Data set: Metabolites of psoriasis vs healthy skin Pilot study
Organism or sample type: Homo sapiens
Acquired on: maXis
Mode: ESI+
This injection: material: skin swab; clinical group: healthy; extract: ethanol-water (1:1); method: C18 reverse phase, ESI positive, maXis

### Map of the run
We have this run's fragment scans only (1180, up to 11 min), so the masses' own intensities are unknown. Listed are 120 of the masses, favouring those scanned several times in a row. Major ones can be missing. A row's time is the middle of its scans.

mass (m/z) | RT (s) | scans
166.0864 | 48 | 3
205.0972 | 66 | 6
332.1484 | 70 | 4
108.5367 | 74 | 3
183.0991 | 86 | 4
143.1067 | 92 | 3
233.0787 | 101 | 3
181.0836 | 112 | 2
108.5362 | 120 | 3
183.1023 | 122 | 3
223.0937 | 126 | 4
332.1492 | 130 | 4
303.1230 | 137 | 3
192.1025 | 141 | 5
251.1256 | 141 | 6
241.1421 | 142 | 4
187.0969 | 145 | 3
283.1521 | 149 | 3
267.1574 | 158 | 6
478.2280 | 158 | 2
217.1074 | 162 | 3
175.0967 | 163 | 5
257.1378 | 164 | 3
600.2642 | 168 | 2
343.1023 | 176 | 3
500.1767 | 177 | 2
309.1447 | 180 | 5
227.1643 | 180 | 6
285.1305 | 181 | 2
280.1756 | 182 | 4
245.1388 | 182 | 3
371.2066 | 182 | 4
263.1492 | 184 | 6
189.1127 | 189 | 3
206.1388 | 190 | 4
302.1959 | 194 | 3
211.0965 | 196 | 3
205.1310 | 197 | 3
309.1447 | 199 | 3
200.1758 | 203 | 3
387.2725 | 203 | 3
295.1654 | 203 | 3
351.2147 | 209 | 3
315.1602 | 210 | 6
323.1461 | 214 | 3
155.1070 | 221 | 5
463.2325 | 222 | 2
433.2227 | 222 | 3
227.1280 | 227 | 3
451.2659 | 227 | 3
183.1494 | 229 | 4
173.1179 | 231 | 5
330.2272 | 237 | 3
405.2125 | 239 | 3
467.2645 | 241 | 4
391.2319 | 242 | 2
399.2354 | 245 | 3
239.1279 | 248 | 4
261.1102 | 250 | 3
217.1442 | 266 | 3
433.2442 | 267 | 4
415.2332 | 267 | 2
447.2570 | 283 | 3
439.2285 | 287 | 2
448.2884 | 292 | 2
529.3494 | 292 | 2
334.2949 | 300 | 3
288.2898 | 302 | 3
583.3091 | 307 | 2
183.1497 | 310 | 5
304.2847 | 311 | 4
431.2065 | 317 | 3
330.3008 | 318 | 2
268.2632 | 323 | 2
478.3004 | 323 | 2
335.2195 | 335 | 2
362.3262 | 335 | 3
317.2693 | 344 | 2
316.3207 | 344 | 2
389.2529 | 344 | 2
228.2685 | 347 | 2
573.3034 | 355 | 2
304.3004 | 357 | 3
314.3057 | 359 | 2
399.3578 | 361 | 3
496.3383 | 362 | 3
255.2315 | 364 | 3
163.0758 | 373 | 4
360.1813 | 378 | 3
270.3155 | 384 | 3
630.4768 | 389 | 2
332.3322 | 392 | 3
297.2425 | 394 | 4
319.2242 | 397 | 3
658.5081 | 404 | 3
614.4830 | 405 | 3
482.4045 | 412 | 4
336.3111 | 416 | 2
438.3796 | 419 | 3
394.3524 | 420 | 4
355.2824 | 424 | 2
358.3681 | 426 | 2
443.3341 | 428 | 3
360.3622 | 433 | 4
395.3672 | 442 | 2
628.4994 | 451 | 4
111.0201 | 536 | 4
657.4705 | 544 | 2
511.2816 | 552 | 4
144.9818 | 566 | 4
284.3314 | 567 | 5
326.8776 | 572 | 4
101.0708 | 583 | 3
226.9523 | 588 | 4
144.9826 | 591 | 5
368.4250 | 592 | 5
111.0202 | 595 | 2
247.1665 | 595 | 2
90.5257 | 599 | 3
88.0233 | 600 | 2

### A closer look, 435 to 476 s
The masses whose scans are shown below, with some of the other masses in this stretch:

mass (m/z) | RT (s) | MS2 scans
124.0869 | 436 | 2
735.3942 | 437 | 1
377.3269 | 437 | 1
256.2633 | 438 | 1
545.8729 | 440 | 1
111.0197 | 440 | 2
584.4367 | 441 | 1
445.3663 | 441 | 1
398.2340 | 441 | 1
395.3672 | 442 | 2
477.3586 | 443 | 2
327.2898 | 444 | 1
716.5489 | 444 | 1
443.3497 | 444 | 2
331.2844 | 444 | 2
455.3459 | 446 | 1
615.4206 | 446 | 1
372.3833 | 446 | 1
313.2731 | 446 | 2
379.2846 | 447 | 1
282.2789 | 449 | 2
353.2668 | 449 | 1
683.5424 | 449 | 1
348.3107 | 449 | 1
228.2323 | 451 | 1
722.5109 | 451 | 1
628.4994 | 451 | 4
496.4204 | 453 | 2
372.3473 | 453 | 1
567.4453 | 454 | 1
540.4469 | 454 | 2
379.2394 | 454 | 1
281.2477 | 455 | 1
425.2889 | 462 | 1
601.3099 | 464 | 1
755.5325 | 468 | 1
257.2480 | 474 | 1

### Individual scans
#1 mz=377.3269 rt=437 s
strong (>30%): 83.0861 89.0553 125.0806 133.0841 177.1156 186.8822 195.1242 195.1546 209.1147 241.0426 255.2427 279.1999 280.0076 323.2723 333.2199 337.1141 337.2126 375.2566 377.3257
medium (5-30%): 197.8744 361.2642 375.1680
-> Ion formula probably C21H45O5+. This scan alone may not settle the call. Some main peaks are unassigned, so the spectrum may be mixed.

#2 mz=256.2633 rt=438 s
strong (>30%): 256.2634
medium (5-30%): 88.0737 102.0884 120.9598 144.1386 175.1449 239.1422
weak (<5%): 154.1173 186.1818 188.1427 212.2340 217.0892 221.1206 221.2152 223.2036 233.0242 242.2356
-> Ion formula probably C16H34NO+. This scan alone may not settle the call.

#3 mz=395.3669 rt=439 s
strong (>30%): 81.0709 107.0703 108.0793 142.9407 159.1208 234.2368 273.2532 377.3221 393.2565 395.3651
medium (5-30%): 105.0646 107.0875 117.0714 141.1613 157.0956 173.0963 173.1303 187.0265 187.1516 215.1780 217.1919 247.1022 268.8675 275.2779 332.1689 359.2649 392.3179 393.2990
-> Ion formula C29H47+; adduct and structure open. This scan alone may not settle the call. Some main peaks are unassigned, so the spectrum may be mixed.

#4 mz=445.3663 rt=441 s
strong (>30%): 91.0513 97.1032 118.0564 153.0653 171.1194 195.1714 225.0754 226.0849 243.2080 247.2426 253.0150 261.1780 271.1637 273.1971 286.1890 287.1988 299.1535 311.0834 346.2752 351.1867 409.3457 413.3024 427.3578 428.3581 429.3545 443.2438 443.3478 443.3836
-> Ion formula probably C29H49O3+. This scan alone may not settle the call. Some main peaks are unassigned, so the spectrum may be mixed.

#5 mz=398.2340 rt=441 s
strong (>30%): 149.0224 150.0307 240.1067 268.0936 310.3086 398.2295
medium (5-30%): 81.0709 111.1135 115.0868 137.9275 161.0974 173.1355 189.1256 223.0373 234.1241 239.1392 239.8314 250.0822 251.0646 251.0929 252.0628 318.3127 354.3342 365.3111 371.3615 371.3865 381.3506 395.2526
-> By mass alone: 115.0868 C5H11N2O+. No formula scored well. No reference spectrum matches.

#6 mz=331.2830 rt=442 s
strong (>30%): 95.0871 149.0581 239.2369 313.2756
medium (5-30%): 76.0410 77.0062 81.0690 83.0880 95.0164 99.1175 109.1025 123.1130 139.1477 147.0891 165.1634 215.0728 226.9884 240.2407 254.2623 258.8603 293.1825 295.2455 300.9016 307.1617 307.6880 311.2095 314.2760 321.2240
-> Ion formula C19H39O4+; adduct and structure open. This scan alone may not settle the call. Some main peaks are unassigned, so the spectrum may be mixed.

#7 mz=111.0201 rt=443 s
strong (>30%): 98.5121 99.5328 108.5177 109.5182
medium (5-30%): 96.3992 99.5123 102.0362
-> Ion formula probably C2H8O3P+. This scan alone may not settle the call. Some main peaks are unassigned, so the spectrum may be mixed.

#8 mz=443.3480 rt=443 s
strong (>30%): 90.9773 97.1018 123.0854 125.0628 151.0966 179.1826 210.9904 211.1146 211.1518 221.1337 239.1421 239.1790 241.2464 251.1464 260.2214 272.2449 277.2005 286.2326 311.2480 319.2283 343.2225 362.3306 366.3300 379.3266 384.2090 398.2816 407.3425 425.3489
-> By mass alone: 151.0966 C6H15O4+, 97.1018 C7H13+. No formula scored well. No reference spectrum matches.

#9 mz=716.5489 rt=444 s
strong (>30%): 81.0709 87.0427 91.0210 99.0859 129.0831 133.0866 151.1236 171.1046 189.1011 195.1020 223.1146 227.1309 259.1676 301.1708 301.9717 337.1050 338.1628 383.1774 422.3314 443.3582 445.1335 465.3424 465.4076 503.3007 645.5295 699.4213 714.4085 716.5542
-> Ion formula probably C36H78NO12+. This scan alone may not settle the call.

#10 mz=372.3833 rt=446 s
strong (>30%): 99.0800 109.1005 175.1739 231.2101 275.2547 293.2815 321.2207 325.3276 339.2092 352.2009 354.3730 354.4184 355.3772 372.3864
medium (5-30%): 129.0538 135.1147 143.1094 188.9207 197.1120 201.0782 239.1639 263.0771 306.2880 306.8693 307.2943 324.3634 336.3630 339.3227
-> Losses from the precursor: H2O to 354.3730. By mass alone: 109.1005 C8H13+. No formula scored well. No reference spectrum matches.

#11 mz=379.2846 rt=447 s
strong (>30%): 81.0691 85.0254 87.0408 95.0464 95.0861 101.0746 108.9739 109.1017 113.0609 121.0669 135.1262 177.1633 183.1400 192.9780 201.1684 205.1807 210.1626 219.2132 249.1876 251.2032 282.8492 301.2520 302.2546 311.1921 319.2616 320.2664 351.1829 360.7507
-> Ion formula C23H39O4+; adduct and structure open. Some main peaks are unassigned, so the spectrum may be mixed.

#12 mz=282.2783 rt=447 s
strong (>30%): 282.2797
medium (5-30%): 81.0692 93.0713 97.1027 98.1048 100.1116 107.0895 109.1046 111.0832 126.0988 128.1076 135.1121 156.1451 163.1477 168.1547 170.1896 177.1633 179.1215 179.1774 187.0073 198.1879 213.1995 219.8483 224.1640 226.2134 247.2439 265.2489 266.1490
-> Ion formula probably C18H36NO+. This scan alone may not settle the call.

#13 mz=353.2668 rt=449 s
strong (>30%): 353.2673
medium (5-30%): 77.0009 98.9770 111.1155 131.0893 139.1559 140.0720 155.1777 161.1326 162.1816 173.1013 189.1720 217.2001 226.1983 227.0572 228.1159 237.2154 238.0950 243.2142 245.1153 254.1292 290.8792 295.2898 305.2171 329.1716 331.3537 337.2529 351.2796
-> Ion formula C19H38NaO4+; adduct and structure open. Another ion of the same compound would help confirm this.

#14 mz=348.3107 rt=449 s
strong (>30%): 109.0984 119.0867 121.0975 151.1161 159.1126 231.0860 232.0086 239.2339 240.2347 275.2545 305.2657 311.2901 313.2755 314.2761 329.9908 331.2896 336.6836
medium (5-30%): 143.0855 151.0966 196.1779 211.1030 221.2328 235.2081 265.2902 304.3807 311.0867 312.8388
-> Ion formula probably C19H42NO4+. Some main peaks are unassigned, so the spectrum may be mixed.

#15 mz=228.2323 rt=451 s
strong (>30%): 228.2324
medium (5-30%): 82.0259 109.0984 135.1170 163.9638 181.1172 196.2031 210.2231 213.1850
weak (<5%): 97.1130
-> Ion formula probably C14H30NO+. This scan alone may not settle the call.

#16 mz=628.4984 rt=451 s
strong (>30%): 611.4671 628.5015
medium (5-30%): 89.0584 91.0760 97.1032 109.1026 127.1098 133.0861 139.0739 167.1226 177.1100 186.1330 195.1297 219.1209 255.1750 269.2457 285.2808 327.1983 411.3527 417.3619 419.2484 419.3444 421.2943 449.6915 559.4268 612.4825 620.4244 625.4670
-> Ion formula probably C32H70NO10+. This scan alone may not settle the call.

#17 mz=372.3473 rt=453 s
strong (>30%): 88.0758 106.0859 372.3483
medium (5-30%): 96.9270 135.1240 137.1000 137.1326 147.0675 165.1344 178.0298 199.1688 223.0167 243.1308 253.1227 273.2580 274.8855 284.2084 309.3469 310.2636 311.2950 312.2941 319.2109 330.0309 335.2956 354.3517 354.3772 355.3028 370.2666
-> Ion formula probably C22H46NO3+.

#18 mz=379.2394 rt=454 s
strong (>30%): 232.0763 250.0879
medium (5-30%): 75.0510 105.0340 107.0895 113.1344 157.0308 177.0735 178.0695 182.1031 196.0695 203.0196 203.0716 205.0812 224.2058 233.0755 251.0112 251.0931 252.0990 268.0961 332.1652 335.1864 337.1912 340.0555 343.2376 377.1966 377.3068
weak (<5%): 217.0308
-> Ion formula C24H31N2O2+; adduct and structure open.

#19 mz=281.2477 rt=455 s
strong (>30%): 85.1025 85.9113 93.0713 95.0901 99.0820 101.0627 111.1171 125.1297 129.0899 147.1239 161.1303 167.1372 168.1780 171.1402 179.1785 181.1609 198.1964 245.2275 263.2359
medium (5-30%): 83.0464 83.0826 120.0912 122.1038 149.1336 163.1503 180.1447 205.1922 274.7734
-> Losses from the precursor: H2O to 263.2359. By mass alone: 111.1171 C8H15+. No formula scored well. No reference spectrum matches.

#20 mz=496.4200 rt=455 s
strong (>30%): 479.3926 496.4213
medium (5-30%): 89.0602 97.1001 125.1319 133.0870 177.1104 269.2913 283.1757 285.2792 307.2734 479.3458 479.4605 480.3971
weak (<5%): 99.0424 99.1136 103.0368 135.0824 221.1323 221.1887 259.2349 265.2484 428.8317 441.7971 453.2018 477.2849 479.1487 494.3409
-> Tentatively 3,6,9,12,15,18-Hexaoxadotriacontan-1-ol, CCCCCCCCCCCCCCOCCOCCOCCOCCOCCOCCO or a related isomer (C26H54O7, [M+NH4]+). Class: Organooxygen compounds. This scan alone may not settle the call.
Peak assignments:
  125.1319 = C9H17+
  283.1757 = C12H27O7+
  479.3926 = C26H55O7+ (loss of NH3)
  496.4213 = C26H58NO7+ (precursor)

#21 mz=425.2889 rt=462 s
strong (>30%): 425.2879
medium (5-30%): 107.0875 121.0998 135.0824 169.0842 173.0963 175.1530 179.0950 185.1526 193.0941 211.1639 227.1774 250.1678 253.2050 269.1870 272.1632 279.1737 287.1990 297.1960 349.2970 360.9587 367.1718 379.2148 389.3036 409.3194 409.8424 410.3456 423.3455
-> Ion formula probably C22H42NaO6+. Another ion of the same compound would help confirm this.

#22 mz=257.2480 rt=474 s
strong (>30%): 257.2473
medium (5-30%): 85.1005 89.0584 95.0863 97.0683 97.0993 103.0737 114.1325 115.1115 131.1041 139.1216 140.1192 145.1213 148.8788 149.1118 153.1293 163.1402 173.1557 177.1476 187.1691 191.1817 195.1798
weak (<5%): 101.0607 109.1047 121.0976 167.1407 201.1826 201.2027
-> Ion formula C16H33O2+; adduct and structure open.

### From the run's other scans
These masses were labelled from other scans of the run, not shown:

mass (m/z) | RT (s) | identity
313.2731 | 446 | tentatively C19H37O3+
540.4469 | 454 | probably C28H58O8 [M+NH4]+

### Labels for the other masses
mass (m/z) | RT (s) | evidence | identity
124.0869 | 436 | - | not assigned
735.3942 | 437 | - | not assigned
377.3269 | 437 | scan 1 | tentatively C21H45O5+ (the spectrum may be mixed)
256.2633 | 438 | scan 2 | tentatively C16H34NO+
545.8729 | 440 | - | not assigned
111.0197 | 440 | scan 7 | tentatively C2H8O3P+ (the spectrum may be mixed)
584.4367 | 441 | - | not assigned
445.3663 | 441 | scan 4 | tentatively C29H49O3+ (the spectrum may be mixed)
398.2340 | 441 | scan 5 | not assigned
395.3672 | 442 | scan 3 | probably C29H47+ (the spectrum may be mixed)
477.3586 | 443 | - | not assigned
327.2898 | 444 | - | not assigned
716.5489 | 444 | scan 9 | tentatively C36H78NO12+
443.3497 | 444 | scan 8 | not assigned
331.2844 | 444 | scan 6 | probably C19H39O4+ (the spectrum may be mixed)
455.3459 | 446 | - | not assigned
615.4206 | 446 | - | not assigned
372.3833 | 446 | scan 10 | not assigned
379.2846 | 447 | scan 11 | probably C23H39O4+ (the spectrum may be mixed)
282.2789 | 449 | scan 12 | tentatively C18H36NO+
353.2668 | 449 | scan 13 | probably C19H38NaO4+
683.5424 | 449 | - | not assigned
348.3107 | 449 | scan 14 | tentatively C19H42NO4+ (the spectrum may be mixed)
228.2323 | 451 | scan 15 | tentatively C14H30NO+
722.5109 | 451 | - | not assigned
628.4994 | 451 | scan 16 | tentatively C32H70NO10+
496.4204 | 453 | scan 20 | tentatively 3,6,9,12,15,18-Hexaoxadotriacontan-1-ol or an isomer, C26H54O7 [M+NH4]+, usually a lab contaminant
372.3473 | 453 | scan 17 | tentatively C22H46NO3+
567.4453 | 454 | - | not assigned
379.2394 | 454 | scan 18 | probably C24H31N2O2+
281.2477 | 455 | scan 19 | not assigned
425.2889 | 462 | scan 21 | tentatively C22H42NaO6+
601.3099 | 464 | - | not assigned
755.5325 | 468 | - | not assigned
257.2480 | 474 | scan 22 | probably C16H33O2+